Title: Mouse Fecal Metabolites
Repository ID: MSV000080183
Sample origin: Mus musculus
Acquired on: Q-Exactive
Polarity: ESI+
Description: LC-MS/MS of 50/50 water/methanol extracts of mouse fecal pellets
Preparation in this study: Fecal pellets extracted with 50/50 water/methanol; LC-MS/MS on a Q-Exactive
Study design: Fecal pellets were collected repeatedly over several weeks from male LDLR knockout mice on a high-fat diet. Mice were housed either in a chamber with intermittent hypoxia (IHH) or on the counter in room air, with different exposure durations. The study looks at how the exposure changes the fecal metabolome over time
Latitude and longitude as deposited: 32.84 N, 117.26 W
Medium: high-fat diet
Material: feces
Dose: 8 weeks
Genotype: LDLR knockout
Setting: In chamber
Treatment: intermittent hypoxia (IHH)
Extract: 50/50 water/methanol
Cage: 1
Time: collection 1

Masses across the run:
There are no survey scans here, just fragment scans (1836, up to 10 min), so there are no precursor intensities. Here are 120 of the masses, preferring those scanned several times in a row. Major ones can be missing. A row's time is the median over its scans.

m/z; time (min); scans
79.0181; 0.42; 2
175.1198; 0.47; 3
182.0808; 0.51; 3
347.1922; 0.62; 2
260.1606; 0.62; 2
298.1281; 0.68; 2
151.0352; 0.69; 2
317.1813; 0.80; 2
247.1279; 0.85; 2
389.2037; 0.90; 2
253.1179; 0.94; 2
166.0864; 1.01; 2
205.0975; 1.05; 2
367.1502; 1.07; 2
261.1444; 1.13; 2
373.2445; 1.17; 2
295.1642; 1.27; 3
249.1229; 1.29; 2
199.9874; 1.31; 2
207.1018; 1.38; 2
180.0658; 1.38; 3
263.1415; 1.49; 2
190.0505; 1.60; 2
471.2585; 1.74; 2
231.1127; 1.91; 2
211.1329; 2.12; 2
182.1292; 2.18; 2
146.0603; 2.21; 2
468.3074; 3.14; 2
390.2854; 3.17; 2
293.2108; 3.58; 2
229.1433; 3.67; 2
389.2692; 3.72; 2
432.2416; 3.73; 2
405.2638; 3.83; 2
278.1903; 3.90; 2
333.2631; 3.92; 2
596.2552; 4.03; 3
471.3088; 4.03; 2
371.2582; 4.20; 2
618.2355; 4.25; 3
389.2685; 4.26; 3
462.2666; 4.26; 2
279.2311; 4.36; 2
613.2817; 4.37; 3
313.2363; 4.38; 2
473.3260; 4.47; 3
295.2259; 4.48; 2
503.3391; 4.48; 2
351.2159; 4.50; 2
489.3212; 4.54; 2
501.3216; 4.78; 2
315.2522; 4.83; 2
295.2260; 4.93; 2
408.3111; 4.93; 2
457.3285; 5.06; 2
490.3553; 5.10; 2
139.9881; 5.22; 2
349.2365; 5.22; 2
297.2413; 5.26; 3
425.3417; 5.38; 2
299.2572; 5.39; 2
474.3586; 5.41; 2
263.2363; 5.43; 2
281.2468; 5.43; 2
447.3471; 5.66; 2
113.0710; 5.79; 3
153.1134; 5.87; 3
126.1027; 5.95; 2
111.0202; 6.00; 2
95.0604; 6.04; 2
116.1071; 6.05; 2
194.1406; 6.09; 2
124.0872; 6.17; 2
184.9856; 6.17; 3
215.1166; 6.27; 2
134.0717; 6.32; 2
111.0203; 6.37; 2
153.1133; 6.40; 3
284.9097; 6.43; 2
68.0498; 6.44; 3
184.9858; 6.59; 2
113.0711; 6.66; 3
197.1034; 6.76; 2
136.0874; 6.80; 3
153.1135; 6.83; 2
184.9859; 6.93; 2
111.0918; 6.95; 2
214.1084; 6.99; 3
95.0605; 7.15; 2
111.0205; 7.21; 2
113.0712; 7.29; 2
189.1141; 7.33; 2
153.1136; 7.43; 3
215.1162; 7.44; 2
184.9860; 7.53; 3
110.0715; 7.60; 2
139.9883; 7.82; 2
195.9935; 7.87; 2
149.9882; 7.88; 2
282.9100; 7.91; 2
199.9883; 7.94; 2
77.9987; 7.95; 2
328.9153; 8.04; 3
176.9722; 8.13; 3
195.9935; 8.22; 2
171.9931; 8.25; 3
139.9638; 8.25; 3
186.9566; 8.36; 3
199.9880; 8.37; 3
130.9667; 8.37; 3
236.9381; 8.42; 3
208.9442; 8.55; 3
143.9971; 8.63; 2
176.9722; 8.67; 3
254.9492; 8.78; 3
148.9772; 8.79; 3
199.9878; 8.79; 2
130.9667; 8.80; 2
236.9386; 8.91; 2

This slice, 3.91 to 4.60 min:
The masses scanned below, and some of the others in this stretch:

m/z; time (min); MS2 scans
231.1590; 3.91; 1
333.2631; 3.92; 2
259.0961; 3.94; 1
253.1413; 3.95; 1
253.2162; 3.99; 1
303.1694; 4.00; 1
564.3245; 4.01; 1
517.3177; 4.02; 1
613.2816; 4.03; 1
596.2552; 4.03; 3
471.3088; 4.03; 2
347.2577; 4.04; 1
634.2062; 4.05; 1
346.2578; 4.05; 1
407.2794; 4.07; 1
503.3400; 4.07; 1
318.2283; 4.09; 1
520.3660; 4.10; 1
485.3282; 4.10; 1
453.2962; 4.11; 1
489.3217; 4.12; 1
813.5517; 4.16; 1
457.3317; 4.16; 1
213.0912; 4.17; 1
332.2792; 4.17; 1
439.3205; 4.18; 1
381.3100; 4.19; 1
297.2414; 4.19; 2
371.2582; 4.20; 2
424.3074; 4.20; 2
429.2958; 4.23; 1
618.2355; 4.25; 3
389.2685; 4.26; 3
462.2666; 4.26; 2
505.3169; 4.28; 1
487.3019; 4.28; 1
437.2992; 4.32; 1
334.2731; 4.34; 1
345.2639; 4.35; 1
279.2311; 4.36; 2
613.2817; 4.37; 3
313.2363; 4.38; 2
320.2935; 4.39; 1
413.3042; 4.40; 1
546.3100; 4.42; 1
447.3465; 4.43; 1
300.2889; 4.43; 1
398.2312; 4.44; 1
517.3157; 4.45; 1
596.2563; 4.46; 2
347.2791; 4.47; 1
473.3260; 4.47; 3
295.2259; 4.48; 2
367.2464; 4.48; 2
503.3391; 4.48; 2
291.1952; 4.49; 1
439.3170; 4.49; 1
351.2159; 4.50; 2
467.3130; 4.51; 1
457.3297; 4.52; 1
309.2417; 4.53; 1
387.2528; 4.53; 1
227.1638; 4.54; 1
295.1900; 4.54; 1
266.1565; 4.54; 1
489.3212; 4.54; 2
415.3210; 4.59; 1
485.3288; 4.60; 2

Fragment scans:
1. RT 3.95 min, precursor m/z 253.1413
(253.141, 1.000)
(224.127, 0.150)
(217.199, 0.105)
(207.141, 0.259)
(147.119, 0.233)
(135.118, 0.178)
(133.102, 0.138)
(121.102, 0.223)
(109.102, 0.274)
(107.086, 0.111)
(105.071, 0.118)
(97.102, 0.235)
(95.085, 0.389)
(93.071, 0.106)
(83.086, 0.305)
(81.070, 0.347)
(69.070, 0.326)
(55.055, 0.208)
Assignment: Fragments with one fitting formula: 109.102 C8H13+, 97.102 C7H13+, 83.086 C6H11+, 81.070 C6H9+, 69.070 C5H9+, 55.055 C4H7+.

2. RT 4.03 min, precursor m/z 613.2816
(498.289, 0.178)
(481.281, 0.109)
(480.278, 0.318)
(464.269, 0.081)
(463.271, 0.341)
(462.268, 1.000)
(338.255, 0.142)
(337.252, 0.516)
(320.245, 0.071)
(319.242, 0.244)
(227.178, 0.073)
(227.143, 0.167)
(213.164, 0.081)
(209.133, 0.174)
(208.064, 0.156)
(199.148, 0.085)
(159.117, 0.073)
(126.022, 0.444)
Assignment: Tentatively 3-Sulfocholyltaurine, CC(CCC(=O)NCCS(=O)(=O)O)C1CCC2C3C(O)CC4CC(OS(=O)(=O)O)CCC4(C)C3CC(O)C12C or a related isomer (C26H45NO10S2, [M+NH4]+).
Possible structures for C26H45NO10S2 [M+NH4]+ (probability): 3-Sulfocholyltaurine, CC(CCC(=O)NCCS(=O)(=O)O)C1CCC2C3C(O)CC4CC(OS(=O)(=O)O)CCC4(C)C3CC(O)C12C (0.28); CC(CCC(=O)NCCS(=O)(=O)O)C1CCC2C3C(OS(=O)(=O)O)CC4CC(O)CCC4(C)C3CC(O)C12C (0.14); CC(CCC(=O)NCCS(=O)(=O)O)C1CCC2C3C(O)CC4CC(O)CCC4(C)C3CC(OS(=O)(=O)O)C12C (in silico) (0.03); something else (0.55)
Peaks: m/z 498.289 C23H48NO6S2+; m/z 227.178 C17H23+; m/z 227.143 C16H19O+; m/z 213.164 C16H21+; m/z 208.064 C7H14NO4S+; m/z 199.148 C15H19+; m/z 159.117 C12H15+; m/z 126.022 C2H8NO3S+

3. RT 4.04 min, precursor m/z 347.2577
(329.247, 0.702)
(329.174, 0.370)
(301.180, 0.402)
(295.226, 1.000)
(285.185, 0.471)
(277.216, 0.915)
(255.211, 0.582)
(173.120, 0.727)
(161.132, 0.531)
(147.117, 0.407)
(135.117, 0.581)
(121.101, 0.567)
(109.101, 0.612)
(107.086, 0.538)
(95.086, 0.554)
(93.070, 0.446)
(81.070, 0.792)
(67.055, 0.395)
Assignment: Ion formula C22H35O3+; adduct and structure open.
Peaks: m/z 329.247 C22H33O2+ loss of H2O; m/z 295.226 C18H31O3+ loss of C4H4; m/z 285.185 C19H25O2+; m/z 277.216 C18H29O2+ loss of C4H6O; m/z 255.211 C19H27+ loss of C3H8O3; m/z 161.132 C12H17+; m/z 147.117 C11H15+; m/z 135.117 C10H15+; m/z 109.101 C8H13+; m/z 107.086 C8H11+; m/z 95.086 C7H11+; m/z 93.070 C7H9+; m/z 81.070 C6H9+; m/z 67.055 C5H7+

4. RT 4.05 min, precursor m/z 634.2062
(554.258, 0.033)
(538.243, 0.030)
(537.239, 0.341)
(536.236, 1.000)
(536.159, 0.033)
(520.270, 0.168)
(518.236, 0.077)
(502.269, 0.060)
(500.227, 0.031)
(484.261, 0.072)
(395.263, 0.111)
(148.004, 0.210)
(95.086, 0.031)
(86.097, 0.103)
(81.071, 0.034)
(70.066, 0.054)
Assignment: Comes out with scan 2, and together they fit one molecule, C26H45NO10S2, as [M+NH4]+ there and [M+K]+ here. That would make the ion C26H45KNO10S2+.
Peaks: m/z 536.236 C24H42NO8S2+ loss of C2H3KO2; m/z 520.270 C26H43KNO7+; m/z 484.261 C21H42NO9S+; m/z 86.097 C5H12N+; m/z 70.066 C4H8N+

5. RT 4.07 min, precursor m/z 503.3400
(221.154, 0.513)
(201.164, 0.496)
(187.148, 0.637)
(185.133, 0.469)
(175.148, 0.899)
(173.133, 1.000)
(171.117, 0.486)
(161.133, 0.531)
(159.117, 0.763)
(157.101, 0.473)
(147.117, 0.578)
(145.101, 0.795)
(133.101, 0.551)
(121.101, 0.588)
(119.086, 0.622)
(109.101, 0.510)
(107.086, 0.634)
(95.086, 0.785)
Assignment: C30H46O6, [M+H]+: ilexgeninA or an isomer (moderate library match). CC1CCC2(C(=O)O)CCC3(C)C(=CCC4C5(C)CCC(O)C(C)(C(=O)O)C5CCC43C)C2C1(C)O.
Peaks: m/z 221.154 C14H21O2+; m/z 201.164 C15H21+; m/z 187.148 C14H19+; m/z 185.133 C14H17+; m/z 175.148 C13H19+; m/z 173.133 C13H17+; m/z 171.117 C13H15+; m/z 161.133 C12H17+; m/z 159.117 C12H15+; m/z 157.101 C12H13+; m/z 147.117 C11H15+; m/z 145.101 C11H13+; m/z 133.101 C10H13+; m/z 119.086 C9H11+; m/z 109.101 C8H13+; m/z 107.086 C8H11+; m/z 95.086 C7H11+

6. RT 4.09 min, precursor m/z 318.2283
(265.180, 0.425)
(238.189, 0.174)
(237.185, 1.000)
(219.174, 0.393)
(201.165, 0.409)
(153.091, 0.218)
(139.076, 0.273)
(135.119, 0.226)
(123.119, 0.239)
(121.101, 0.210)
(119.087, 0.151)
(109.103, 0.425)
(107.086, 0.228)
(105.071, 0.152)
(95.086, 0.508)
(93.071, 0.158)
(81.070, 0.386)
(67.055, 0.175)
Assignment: C16H32NO5+; most likely C16H28O5 as [M+NH4]+. No structure assigned.
Peaks: m/z 265.180 C16H25O3+ loss of 2 H2O + NH3; m/z 237.185 C15H25O2+; m/z 219.174 C15H23O+; m/z 201.165 C15H21+; m/z 153.091 C9H13O2+; m/z 139.076 C8H11O2+; m/z 119.087 C9H11+; m/z 109.103 C8H13+; m/z 107.086 C8H11+; m/z 105.071 C8H9+; m/z 95.086 C7H11+; m/z 93.071 C7H9+; m/z 81.070 C6H9+; m/z 67.055 C5H7+

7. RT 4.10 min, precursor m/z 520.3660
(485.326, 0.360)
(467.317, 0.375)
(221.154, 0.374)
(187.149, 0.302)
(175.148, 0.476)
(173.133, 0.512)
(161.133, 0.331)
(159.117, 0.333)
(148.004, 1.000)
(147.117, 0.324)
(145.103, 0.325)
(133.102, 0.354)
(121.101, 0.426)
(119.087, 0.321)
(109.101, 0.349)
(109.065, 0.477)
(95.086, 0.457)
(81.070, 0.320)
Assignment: Elutes with scan 5, and together they fit one molecule, C30H46O6, as [M+H]+ there and [M+NH4]+ here. The ion is then C30H50NO6+.
Peaks: m/z 485.326 C30H45O5+ loss of H2O + NH3; m/z 467.317 C30H43O4+ loss of 2 H2O + NH3; m/z 221.154 C14H21O2+; m/z 187.149 C14H19+; m/z 175.148 C13H19+; m/z 173.133 C13H17+; m/z 161.133 C12H17+; m/z 159.117 C12H15+; m/z 147.117 C11H15+; m/z 133.102 C10H13+; m/z 119.087 C9H11+; m/z 109.101 C8H13+; m/z 109.065 C7H9O+; m/z 95.086 C7H11+; m/z 81.070 C6H9+

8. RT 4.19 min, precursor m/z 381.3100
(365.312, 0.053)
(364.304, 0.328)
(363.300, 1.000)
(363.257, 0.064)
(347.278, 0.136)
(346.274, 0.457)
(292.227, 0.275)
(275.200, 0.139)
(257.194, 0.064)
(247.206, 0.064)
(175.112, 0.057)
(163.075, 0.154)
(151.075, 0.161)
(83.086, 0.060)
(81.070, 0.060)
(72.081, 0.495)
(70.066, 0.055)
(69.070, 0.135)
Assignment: C22H41N2O3+; most likely C22H40N2O3 as [M+H]+. No structure assigned.
Peaks: m/z 363.300 C22H39N2O2+ loss of H2O; m/z 346.274 C22H36NO2+ loss of H2O + NH3; m/z 292.227 C18H30NO2+ loss of C4H11NO; m/z 247.206 C17H27O+; m/z 175.112 C12H15O+; m/z 163.075 C10H11O2+; m/z 151.075 C9H11O2+; m/z 83.086 C6H11+; m/z 81.070 C6H9+; m/z 72.081 C4H10N+; m/z 70.066 C4H8N+; m/z 69.070 C5H9+

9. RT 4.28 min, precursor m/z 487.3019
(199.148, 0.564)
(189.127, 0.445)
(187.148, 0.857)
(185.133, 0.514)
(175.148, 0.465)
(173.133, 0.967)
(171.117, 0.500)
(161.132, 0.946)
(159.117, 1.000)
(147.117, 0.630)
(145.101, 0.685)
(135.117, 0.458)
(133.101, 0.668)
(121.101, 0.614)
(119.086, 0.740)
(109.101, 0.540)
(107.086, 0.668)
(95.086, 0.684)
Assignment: Tentative composition C29H43O6+. This scan alone may not settle the call.
Peaks: m/z 199.148 C15H19+; m/z 189.127 C13H17O+; m/z 187.148 C14H19+; m/z 185.133 C14H17+; m/z 175.148 C13H19+; m/z 173.133 C13H17+; m/z 171.117 C13H15+; m/z 161.132 C12H17+; m/z 159.117 C12H15+; m/z 147.117 C11H15+; m/z 145.101 C11H13+; m/z 135.117 C10H15+; m/z 133.101 C10H13+; m/z 119.086 C9H11+; m/z 109.101 C8H13+; m/z 107.086 C8H11+; m/z 95.086 C7H11+

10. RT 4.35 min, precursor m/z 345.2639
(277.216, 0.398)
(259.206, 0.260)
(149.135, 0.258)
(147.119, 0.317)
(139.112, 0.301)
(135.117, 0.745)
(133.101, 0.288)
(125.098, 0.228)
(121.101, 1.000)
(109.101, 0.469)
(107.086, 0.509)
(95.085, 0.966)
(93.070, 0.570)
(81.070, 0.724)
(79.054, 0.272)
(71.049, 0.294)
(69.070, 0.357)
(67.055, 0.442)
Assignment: C19H37O5+; most likely C19H36O5 as [M+H]+. No structure assigned.
Peaks: m/z 277.216 C18H29O2+; m/z 259.206 C18H27O+; m/z 139.112 C9H15O+; m/z 135.117 C10H15+; m/z 133.101 C10H13+; m/z 109.101 C8H13+; m/z 107.086 C8H11+; m/z 95.085 C7H11+; m/z 93.070 C7H9+; m/z 81.070 C6H9+; m/z 79.054 C6H7+; m/z 71.049 C4H7O+; m/z 69.070 C5H9+; m/z 67.055 C5H7+

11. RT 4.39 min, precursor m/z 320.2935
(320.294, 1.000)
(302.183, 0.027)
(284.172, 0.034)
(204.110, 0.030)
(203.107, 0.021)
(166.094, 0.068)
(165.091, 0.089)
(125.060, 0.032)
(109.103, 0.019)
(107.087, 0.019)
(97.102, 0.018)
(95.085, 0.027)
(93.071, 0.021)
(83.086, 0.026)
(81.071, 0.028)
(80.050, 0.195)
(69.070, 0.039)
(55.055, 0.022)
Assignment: Ion formula C21H38NO+; adduct and structure open.
Peaks: m/z 320.294 C21H38NO+ (precursor); m/z 109.103 C8H13+; m/z 107.087 C8H11+; m/z 97.102 C7H13+; m/z 95.085 C7H11+; m/z 93.071 C7H9+; m/z 83.086 C6H11+; m/z 81.071 C6H9+; m/z 80.050 C5H6N+; m/z 69.070 C5H9+; m/z 55.055 C4H7+

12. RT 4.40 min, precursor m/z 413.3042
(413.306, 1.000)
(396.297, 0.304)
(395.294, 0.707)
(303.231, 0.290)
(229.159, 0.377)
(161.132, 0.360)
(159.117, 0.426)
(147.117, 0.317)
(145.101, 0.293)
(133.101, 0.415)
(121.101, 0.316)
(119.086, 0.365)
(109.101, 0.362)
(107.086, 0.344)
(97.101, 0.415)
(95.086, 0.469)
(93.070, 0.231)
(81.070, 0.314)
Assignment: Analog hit: 9-acetyl-17-hydroxy-10,14-dimethyl-20-oxahexacyclo[11.9.0.0<2,10>.0<4,9>.0<14, 19>.0<19,21>]docosane | CC(=O)C12CCCCC1CC1C3CC4OC45CC(O)CCC5(C)C3CCC12C | [M+H-H2O]+ | delta +44.0262 | +C2H4O. That gives C27H41O3+. The link is tentative.
Peaks: m/z 413.306 C27H41O3+ (precursor); m/z 395.294 C27H39O2+ loss of H2O; m/z 229.159 C16H21O+; m/z 161.132 C12H17+; m/z 159.117 C12H15+; m/z 147.117 C11H15+; m/z 145.101 C11H13+; m/z 133.101 C10H13+; m/z 119.086 C9H11+; m/z 109.101 C8H13+; m/z 107.086 C8H11+; m/z 95.086 C7H11+; m/z 93.070 C7H9+; m/z 81.070 C6H9+

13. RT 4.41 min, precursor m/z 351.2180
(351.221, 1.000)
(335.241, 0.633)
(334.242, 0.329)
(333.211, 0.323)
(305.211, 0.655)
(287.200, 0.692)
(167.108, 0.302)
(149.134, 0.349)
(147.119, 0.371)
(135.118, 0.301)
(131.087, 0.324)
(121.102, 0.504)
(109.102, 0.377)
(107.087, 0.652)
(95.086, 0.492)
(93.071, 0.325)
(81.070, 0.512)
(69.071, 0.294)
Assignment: C20H31O5+; most likely C20H30O5 as [M+H]+. No structure assigned.
Peaks: m/z 351.221 C20H31O5+ (precursor); m/z 305.211 C19H29O3+ loss of CH2O2; m/z 287.200 C19H27O2+ loss of CH2O2 + H2O; m/z 167.108 C10H15O2+; m/z 149.134 C11H17+; m/z 135.118 C10H15+; m/z 109.102 C8H13+; m/z 107.087 C8H11+; m/z 95.086 C7H11+; m/z 93.071 C7H9+; m/z 81.070 C6H9+; m/z 69.071 C5H9+

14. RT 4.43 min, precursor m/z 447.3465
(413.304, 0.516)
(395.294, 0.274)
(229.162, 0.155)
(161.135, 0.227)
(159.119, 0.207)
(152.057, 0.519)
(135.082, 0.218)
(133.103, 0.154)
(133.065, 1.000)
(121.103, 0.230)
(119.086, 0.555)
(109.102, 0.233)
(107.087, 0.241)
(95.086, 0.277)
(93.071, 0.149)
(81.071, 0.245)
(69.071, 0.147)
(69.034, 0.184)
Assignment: Ion formula C28H47O4+; adduct and structure open.
Peaks: m/z 413.304 C27H41O3+; m/z 395.294 C27H39O2+; m/z 133.065 C9H9O+; m/z 119.086 C9H11+; m/z 109.102 C8H13+; m/z 107.087 C8H11+; m/z 95.086 C7H11+; m/z 93.071 C7H9+; m/z 81.071 C6H9+; m/z 69.071 C5H9+; m/z 69.034 C4H5O+

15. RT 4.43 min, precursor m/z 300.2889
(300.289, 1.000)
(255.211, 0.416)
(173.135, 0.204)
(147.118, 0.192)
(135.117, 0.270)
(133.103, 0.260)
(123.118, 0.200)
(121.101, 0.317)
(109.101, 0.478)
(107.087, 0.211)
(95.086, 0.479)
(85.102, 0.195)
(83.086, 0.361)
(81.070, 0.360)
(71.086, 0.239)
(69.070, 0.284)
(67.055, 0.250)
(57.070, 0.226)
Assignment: Ion formula C18H38NO2+; adduct and structure open.
Possible structures for C18H34O2 [M+NH4]+ (probability): hex-5-enyl dodecanoate, C=CCCCCOC(=O)CCCCCCCCCCC (0.06); hexadec-15-enyl acetate, C=CCCCCCCCCCCCCCCOC(C)=O (0.03); something else (0.91)
Peaks: m/z 300.289 C18H38NO2+ (precursor); m/z 147.118 C11H15+; m/z 135.117 C10H15+; m/z 123.118 C9H15+; m/z 109.101 C8H13+; m/z 107.087 C8H11+; m/z 95.086 C7H11+; m/z 85.102 C6H13+; m/z 83.086 C6H11+; m/z 81.070 C6H9+; m/z 71.086 C5H11+; m/z 69.070 C5H9+; m/z 67.055 C5H7+; m/z 57.070 C4H9+

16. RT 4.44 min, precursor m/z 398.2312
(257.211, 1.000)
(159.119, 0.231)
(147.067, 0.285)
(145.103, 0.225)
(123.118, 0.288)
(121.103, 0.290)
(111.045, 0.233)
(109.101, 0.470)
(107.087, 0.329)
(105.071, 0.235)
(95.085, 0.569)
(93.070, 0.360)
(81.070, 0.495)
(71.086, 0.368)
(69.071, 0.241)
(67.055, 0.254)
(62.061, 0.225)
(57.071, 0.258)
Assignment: LPE 12:0, C17H36NO7P, [M+H]+; lysophosphatidylethanolamine by its class-specific fragments.
Peaks: m/z 257.211 C15H29O3+; m/z 123.118 C9H15+; m/z 111.045 C6H7O2+; m/z 109.101 C8H13+; m/z 107.087 C8H11+; m/z 105.071 C8H9+; m/z 95.085 C7H11+; m/z 93.070 C7H9+; m/z 81.070 C6H9+; m/z 71.086 C5H11+; m/z 69.071 C5H9+; m/z 67.055 C5H7+; m/z 62.061 C2H8NO+; m/z 57.071 C4H9+

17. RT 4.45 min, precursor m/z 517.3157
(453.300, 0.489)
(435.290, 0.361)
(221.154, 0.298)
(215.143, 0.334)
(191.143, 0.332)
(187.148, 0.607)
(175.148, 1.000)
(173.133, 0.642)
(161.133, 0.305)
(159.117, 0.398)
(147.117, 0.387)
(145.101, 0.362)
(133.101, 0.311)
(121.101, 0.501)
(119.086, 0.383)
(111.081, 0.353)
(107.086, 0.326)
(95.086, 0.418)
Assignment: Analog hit: ilexgeninA | CC1CCC2(C(=O)O)CCC3(C)C(=CCC4C5(C)CCC(O)C(C)(C(=O)O)C5CCC43C)C2C1(C)O | [M+H]+ | delta +13.9793 | +O -H2. Ion C30H45O7+, neutral C30H44O7. Suggests CH2 oxidized to a carbonyl. The scaffold is a hypothesis.
Peaks: m/z 453.300 C29H41O4+ loss of CH2O2 + H2O; m/z 435.290 C29H39O3+; m/z 221.154 C14H21O2+; m/z 215.143 C15H19O+; m/z 191.143 C13H19O+; m/z 187.148 C14H19+; m/z 175.148 C13H19+; m/z 173.133 C13H17+; m/z 161.133 C12H17+; m/z 159.117 C12H15+; m/z 147.117 C11H15+; m/z 145.101 C11H13+; m/z 133.101 C10H13+; m/z 119.086 C9H11+; m/z 107.086 C8H11+; m/z 95.086 C7H11+

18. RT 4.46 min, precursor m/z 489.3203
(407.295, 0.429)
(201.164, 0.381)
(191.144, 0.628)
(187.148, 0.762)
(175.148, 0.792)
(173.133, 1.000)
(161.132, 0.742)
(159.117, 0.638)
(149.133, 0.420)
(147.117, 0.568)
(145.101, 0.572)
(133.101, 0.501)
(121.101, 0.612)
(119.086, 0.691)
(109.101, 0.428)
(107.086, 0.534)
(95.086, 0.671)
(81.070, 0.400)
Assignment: Level 3: related to the [M+H]+ ion of ilexgeninA, CC1CCC2(C(=O)O)CCC3(C)C(=CCC4C5(C)CCC(O)C(C)(C(=O)O)C5CCC43C)C2C1(C)O, with -CH2 (-14.0157 Da). That gives C29H44O6 ([M+H]+). Treat the relationship as a lead only.
Peaks: m/z 407.295 C28H39O2+; m/z 201.164 C15H21+; m/z 187.148 C14H19+; m/z 175.148 C13H19+; m/z 173.133 C13H17+; m/z 161.132 C12H17+; m/z 159.117 C12H15+; m/z 149.133 C11H17+; m/z 147.117 C11H15+; m/z 145.101 C11H13+; m/z 133.101 C10H13+; m/z 119.086 C9H11+; m/z 109.101 C8H13+; m/z 107.086 C8H11+; m/z 95.086 C7H11+; m/z 81.070 C6H9+

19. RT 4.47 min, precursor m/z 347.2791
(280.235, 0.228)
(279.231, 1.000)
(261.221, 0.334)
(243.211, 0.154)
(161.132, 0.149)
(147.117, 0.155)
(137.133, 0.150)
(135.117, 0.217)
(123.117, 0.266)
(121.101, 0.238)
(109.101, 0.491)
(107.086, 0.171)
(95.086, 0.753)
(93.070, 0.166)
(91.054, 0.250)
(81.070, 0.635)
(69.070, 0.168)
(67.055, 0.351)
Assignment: C19H39O5+; most likely C19H38O5 as [M+H]+. No structure assigned.
Possible structures for C19H38O5 [M+H]+ (probability): methyl 9,10,18-trihydroxyoctadecanoate, COC(=O)CCCCCCCC(O)C(O)CCCCCCCCO (0.04); 9,18-dihydroxy-10-methoxyoctadecanoic acid, COC(CCCCCCCCO)C(O)CCCCCCCC(=O)O (0.04); 10,18-dihydroxy-9-methoxyoctadecanoic acid, COC(CCCCCCCC(=O)O)C(O)CCCCCCCCO (0.04); something else (0.88)
Peaks: m/z 279.231 C18H31O2+; m/z 261.221 C18H29O+; m/z 243.211 C18H27+; m/z 161.132 C12H17+; m/z 147.117 C11H15+; m/z 137.133 C10H17+; m/z 135.117 C10H15+; m/z 123.117 C9H15+; m/z 109.101 C8H13+; m/z 107.086 C8H11+; m/z 95.086 C7H11+; m/z 93.070 C7H9+; m/z 91.054 C7H7+; m/z 81.070 C6H9+; m/z 69.070 C5H9+; m/z 67.055 C5H7+

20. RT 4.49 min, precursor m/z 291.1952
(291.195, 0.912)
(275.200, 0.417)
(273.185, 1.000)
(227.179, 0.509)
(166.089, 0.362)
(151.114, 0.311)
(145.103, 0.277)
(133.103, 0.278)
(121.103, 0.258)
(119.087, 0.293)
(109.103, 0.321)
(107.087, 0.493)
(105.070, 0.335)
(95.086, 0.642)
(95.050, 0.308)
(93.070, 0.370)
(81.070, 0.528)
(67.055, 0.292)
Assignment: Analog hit: FA 18:2;O3 | [M+H-2H2O]+ | delta -2.0157 | -H2. That gives C18H27O3+. Treat the relationship as a lead only.
Peaks: m/z 291.195 C18H27O3+ (precursor); m/z 273.185 C18H25O2+ loss of H2O; m/z 227.179 C17H23+ loss of CH2O2 + H2O; m/z 119.087 C9H11+; m/z 109.103 C8H13+; m/z 107.087 C8H11+; m/z 105.070 C8H9+; m/z 95.086 C7H11+; m/z 95.050 C6H7O+; m/z 93.070 C7H9+; m/z 81.070 C6H9+; m/z 67.055 C5H7+

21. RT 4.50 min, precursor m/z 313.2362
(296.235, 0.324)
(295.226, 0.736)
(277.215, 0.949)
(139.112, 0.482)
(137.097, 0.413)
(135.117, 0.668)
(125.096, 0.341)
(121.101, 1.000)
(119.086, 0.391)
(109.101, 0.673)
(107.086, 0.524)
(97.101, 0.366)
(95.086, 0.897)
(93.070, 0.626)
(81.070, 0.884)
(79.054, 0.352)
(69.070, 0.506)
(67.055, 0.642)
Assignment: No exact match. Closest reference: FA 18:2;O3 ([M+H-H2O]+ 311.2217), shifted by +2.0157 (+H2). Ion formula C18H33O4+. Likely change: two more hydrogens (a reduced form). The formula is firmer than the structure.
Peaks: m/z 295.226 C18H31O3+ loss of H2O; m/z 277.215 C18H29O2+ loss of 2 H2O; m/z 139.112 C9H15O+; m/z 137.097 C9H13O+; m/z 135.117 C10H15+; m/z 125.096 C8H13O+; m/z 119.086 C9H11+; m/z 109.101 C8H13+; m/z 107.086 C8H11+; m/z 97.101 C7H13+; m/z 95.086 C7H11+; m/z 93.070 C7H9+; m/z 81.070 C6H9+; m/z 79.054 C6H7+; m/z 69.070 C5H9+; m/z 67.055 C5H7+

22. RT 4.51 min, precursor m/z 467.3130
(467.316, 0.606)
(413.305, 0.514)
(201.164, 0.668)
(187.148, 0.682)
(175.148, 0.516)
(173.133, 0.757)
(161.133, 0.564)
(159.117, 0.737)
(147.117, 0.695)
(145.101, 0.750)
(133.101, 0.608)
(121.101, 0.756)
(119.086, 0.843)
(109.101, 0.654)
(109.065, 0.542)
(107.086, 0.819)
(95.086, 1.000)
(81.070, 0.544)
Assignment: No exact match. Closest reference: enoxolone, CC1(C(=O)O)CCC2(C)CCC3(C)C(=CC(=O)C4C5(C)CCC(O)C(C)(C)C5CCC43C)C2C1 ([M+H-H2O]+ 453.3363), shifted by +13.9793 (+O -H2). That gives C30H43O4+. Suggests CH2 oxidized to a carbonyl. Treat the relationship as a lead only.
Peaks: m/z 467.316 C30H43O4+ (precursor); m/z 201.164 C15H21+; m/z 187.148 C14H19+; m/z 175.148 C13H19+; m/z 173.133 C13H17+; m/z 161.133 C12H17+; m/z 159.117 C12H15+; m/z 147.117 C11H15+; m/z 145.101 C11H13+; m/z 133.101 C10H13+; m/z 119.086 C9H11+; m/z 109.101 C8H13+; m/z 109.065 C7H9O+; m/z 107.086 C8H11+; m/z 95.086 C7H11+; m/z 81.070 C6H9+

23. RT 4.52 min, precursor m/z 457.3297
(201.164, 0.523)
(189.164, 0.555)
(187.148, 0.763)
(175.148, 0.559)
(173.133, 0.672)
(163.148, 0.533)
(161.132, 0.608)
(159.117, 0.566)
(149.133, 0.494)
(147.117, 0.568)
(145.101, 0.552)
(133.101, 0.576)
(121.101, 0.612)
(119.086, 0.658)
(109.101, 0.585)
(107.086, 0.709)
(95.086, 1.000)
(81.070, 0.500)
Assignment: Ion formula C29H45O4+; adduct and structure open.
Peaks: m/z 201.164 C15H21+; m/z 189.164 C14H21+; m/z 187.148 C14H19+; m/z 175.148 C13H19+; m/z 173.133 C13H17+; m/z 163.148 C12H19+; m/z 161.132 C12H17+; m/z 159.117 C12H15+; m/z 149.133 C11H17+; m/z 147.117 C11H15+; m/z 145.101 C11H13+; m/z 133.101 C10H13+; m/z 119.086 C9H11+; m/z 109.101 C8H13+; m/z 107.086 C8H11+; m/z 95.086 C7H11+; m/z 81.070 C6H9+

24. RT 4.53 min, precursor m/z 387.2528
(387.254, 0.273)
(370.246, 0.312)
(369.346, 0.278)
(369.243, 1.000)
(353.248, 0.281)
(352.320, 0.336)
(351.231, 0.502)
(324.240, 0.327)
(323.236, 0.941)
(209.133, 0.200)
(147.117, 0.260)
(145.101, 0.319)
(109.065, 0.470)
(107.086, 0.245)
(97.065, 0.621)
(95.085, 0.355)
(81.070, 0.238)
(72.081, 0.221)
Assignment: Ion formula C24H35O4+; adduct and structure open. Class: Steroids and steroid derivatives.
Peaks: m/z 387.254 C24H35O4+ (precursor); m/z 369.243 C24H33O3+ loss of H2O; m/z 351.231 C24H31O2+ loss of 2 H2O; m/z 323.236 C23H31O+ loss of CH2O2 + H2O; m/z 209.133 C16H17+; m/z 147.117 C11H15+; m/z 145.101 C11H13+; m/z 109.065 C7H9O+; m/z 107.086 C8H11+; m/z 97.065 C6H9O+; m/z 95.085 C7H11+; m/z 81.070 C6H9+

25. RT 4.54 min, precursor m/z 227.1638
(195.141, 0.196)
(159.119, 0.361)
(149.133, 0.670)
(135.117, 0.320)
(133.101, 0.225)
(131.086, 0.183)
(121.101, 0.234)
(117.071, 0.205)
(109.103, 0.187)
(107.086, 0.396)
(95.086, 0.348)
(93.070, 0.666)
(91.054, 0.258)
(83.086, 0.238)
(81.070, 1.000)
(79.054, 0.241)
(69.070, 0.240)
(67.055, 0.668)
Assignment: Level 3: related to the [M+H-H2O]+ ion of Dodecanedioic acid, O=C(O)CCCCCCCCCCC(=O)O, with +CH2 (+14.0157 Da). That gives C13H23O3+. The formula is firmer than the structure.
Peaks: m/z 149.133 C11H17+ loss of C2H6O3; m/z 135.117 C10H15+ loss of C3H8O3; m/z 133.101 C10H13+; m/z 131.086 C10H11+; m/z 117.071 C9H9+; m/z 109.103 C8H13+; m/z 107.086 C8H11+; m/z 95.086 C7H11+; m/z 93.070 C7H9+; m/z 91.054 C7H7+; m/z 83.086 C6H11+; m/z 81.070 C6H9+; m/z 79.054 C6H7+; m/z 69.070 C5H9+; m/z 67.055 C5H7+

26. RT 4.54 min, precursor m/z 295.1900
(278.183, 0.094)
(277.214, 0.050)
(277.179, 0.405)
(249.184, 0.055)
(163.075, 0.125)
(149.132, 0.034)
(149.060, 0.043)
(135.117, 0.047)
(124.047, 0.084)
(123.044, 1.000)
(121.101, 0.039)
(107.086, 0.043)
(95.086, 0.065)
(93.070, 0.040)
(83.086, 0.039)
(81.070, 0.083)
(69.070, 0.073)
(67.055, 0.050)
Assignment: C17H27O4+; most likely C17H26O4 as [M+H]+. No structure assigned.
Possible structures for C17H26O4 [M+H]+ (probability): O=C(O)CCCCCCCCCCc1cc(O)cc(O)c1 (in silico) (0.20); 11-(3,4-dihydroxyphenyl)undecanoic acid, O=C(O)CCCCCCCCCCc1ccc(O)c(O)c1 (0.04); something else (0.76)
Peaks: m/z 277.179 C17H25O3+ loss of H2O; m/z 249.184 C16H25O2+ loss of CH2O2; m/z 163.075 C10H11O2+; m/z 149.060 C9H9O2+; m/z 135.117 C10H15+; m/z 123.044 C7H7O2+; m/z 107.086 C8H11+; m/z 95.086 C7H11+; m/z 93.070 C7H9+; m/z 81.070 C6H9+; m/z 69.070 C5H9+; m/z 67.055 C5H7+

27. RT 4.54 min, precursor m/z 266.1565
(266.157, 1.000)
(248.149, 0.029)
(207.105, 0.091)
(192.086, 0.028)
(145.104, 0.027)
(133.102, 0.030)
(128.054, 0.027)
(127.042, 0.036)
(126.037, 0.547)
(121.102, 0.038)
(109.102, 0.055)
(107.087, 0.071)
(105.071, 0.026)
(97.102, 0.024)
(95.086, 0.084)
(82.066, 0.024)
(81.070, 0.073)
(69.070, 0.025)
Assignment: Ranked ion formulas (unconfirmed): C15H24NOS+ 0.66. The first would be C15H23NOS as [M+H]+. If C15H24NOS+: assigned product ions: 248.149 C15H22NS+, 145.104 C8H17S+, 133.102 C10H13+, 128.054 C6H10NS+, 126.037 C6H8NS+, 109.102 C8H13+, 107.087 C8H11+, 105.071 C8H9+, 97.102 C7H13+, 95.086 C7H11+, 82.066 C5H8N+, 81.070 C6H9+, 69.070 C5H9+.

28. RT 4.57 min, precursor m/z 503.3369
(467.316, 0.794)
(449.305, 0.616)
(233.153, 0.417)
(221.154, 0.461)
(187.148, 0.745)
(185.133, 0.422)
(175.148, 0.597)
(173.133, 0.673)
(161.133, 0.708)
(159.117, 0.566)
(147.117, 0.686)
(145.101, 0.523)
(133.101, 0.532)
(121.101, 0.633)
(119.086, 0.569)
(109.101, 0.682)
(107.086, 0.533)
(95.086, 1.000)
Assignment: Formula C30H46O6, ion [M+H]+. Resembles ilexgeninA (CC1CCC2(C(=O)O)CCC3(C)C(=CCC4C5(C)CCC(O)C(C)(C(=O)O)C5CCC43C)C2C1(C)O) but not peak for peak; possibly an isomer.
Peaks: m/z 467.316 C30H43O4+ loss of 2 H2O; m/z 221.154 C14H21O2+; m/z 187.148 C14H19+; m/z 185.133 C14H17+; m/z 175.148 C13H19+; m/z 173.133 C13H17+; m/z 161.133 C12H17+; m/z 159.117 C12H15+; m/z 147.117 C11H15+; m/z 145.101 C11H13+; m/z 133.101 C10H13+; m/z 119.086 C9H11+; m/z 109.101 C8H13+; m/z 107.086 C8H11+; m/z 95.086 C7H11+

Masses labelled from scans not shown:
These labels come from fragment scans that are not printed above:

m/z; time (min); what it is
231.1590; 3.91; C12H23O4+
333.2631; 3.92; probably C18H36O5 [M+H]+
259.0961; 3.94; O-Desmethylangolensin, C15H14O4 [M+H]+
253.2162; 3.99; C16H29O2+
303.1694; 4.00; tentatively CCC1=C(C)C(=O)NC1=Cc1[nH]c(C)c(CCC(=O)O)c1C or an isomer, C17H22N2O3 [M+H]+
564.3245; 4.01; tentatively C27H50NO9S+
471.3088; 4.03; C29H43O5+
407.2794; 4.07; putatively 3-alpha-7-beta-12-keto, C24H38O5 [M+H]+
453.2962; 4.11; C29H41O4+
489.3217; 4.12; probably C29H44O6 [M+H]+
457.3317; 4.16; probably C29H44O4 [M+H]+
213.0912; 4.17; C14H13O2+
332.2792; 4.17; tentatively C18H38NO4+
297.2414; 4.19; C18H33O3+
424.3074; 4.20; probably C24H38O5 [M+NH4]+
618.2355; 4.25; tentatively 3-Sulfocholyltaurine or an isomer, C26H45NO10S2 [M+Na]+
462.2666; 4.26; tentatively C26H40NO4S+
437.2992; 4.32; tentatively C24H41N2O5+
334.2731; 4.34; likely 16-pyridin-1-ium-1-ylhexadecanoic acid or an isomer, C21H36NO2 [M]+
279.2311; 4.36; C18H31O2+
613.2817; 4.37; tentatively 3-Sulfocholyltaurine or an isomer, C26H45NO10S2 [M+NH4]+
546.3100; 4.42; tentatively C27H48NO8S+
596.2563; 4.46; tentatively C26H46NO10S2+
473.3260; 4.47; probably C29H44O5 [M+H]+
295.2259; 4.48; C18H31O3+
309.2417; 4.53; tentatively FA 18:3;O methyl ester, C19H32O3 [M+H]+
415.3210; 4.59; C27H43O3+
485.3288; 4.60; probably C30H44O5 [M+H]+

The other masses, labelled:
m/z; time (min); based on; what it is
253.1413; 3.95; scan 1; unknown
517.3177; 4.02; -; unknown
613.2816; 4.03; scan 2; tentatively 3-Sulfocholyltaurine or an isomer, C26H45NO10S2 [M+NH4]+
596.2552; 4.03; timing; probably [M+H]+ of the molecule that gives 613.2816 (tentatively 3-Sulfocholyltaurine or an isomer)
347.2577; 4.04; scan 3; C22H35O3+
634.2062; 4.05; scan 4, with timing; probably [M+K]+ of the molecule that gives 613.2816 (tentatively 3-Sulfocholyltaurine or an isomer)
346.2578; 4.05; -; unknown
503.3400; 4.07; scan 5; tentatively ilexgeninA or an isomer, C30H46O6 [M+H]+
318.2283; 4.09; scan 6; probably C16H28O5 [M+NH4]+
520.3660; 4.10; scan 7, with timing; probably [M+NH4]+ of the molecule that gives 503.3400 (tentatively ilexgeninA or an isomer)
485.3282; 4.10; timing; probably [M+H-H2O]+ of the molecule that gives 503.3400 (tentatively ilexgeninA or an isomer)
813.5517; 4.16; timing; probably [2M+H]+ of the molecule that gives 424.3074 (C24H38O5)
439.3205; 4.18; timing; probably [M+H-H2O]+ of the molecule that gives 457.3317 (C29H44O4)
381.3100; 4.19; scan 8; probably C22H40N2O3 [M+H]+
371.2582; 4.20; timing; probably [M+H-2H2O]+ of the molecule that gives 424.3074 (C24H38O5)
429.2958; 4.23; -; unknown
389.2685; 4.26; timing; probably [M+H-H2O]+ of the molecule that gives 424.3074 (C24H38O5)
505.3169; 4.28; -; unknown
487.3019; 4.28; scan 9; tentatively C29H43O6+
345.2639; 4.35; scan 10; probably C19H36O5 [M+H]+
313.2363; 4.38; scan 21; C18H33O4+
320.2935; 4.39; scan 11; C21H38NO+
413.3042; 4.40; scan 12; C27H41O3+
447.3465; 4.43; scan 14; C28H47O4+
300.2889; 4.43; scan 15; C18H38NO2+
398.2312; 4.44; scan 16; LPE 12:0, C17H36NO7P [M+H]+
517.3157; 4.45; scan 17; probably C30H44O7 [M+H]+
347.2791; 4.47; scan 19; probably C19H38O5 [M+H]+
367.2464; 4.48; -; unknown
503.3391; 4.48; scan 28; tentatively ilexgeninA or an isomer, C30H46O6 [M+H]+
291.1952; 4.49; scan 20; C18H27O3+
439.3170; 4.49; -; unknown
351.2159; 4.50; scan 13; probably C20H30O5 [M+H]+
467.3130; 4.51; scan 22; C30H43O4+
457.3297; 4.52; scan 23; C29H45O4+
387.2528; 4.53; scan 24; C24H35O4+
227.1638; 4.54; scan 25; C13H23O3+
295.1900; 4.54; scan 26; probably C17H26O4 [M+H]+
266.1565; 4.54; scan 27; unknown
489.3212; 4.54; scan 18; probably C29H44O6 [M+H]+

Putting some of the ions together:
- At 4.03 min, 3 masses probably come from one molecule, tentatively 3-Sulfocholyltaurine or an isomer (C26H45NO10S2): 613.2816 [M+NH4]+, 596.2552 [M+H]+ and 634.2062 [M+K]+.
- At 4.07 min, 3 masses probably come from one molecule, tentatively ilexgeninA or an isomer (C30H46O6): 503.3400 [M+H]+, 520.3660 [M+NH4]+ and 485.3282 [M+H-H2O]+.
- At 4.16 min, 2 masses probably come from one molecule, C29H44O4: 457.3317 [M+H]+ and 439.3205 [M+H-H2O]+.
- At 4.20 min, 4 masses probably come from one molecule, C24H38O5: 424.3074 [M+NH4]+, 389.2685 [M+H-H2O]+, 371.2582 [M+H-2H2O]+ and 813.5517 [2M+H]+.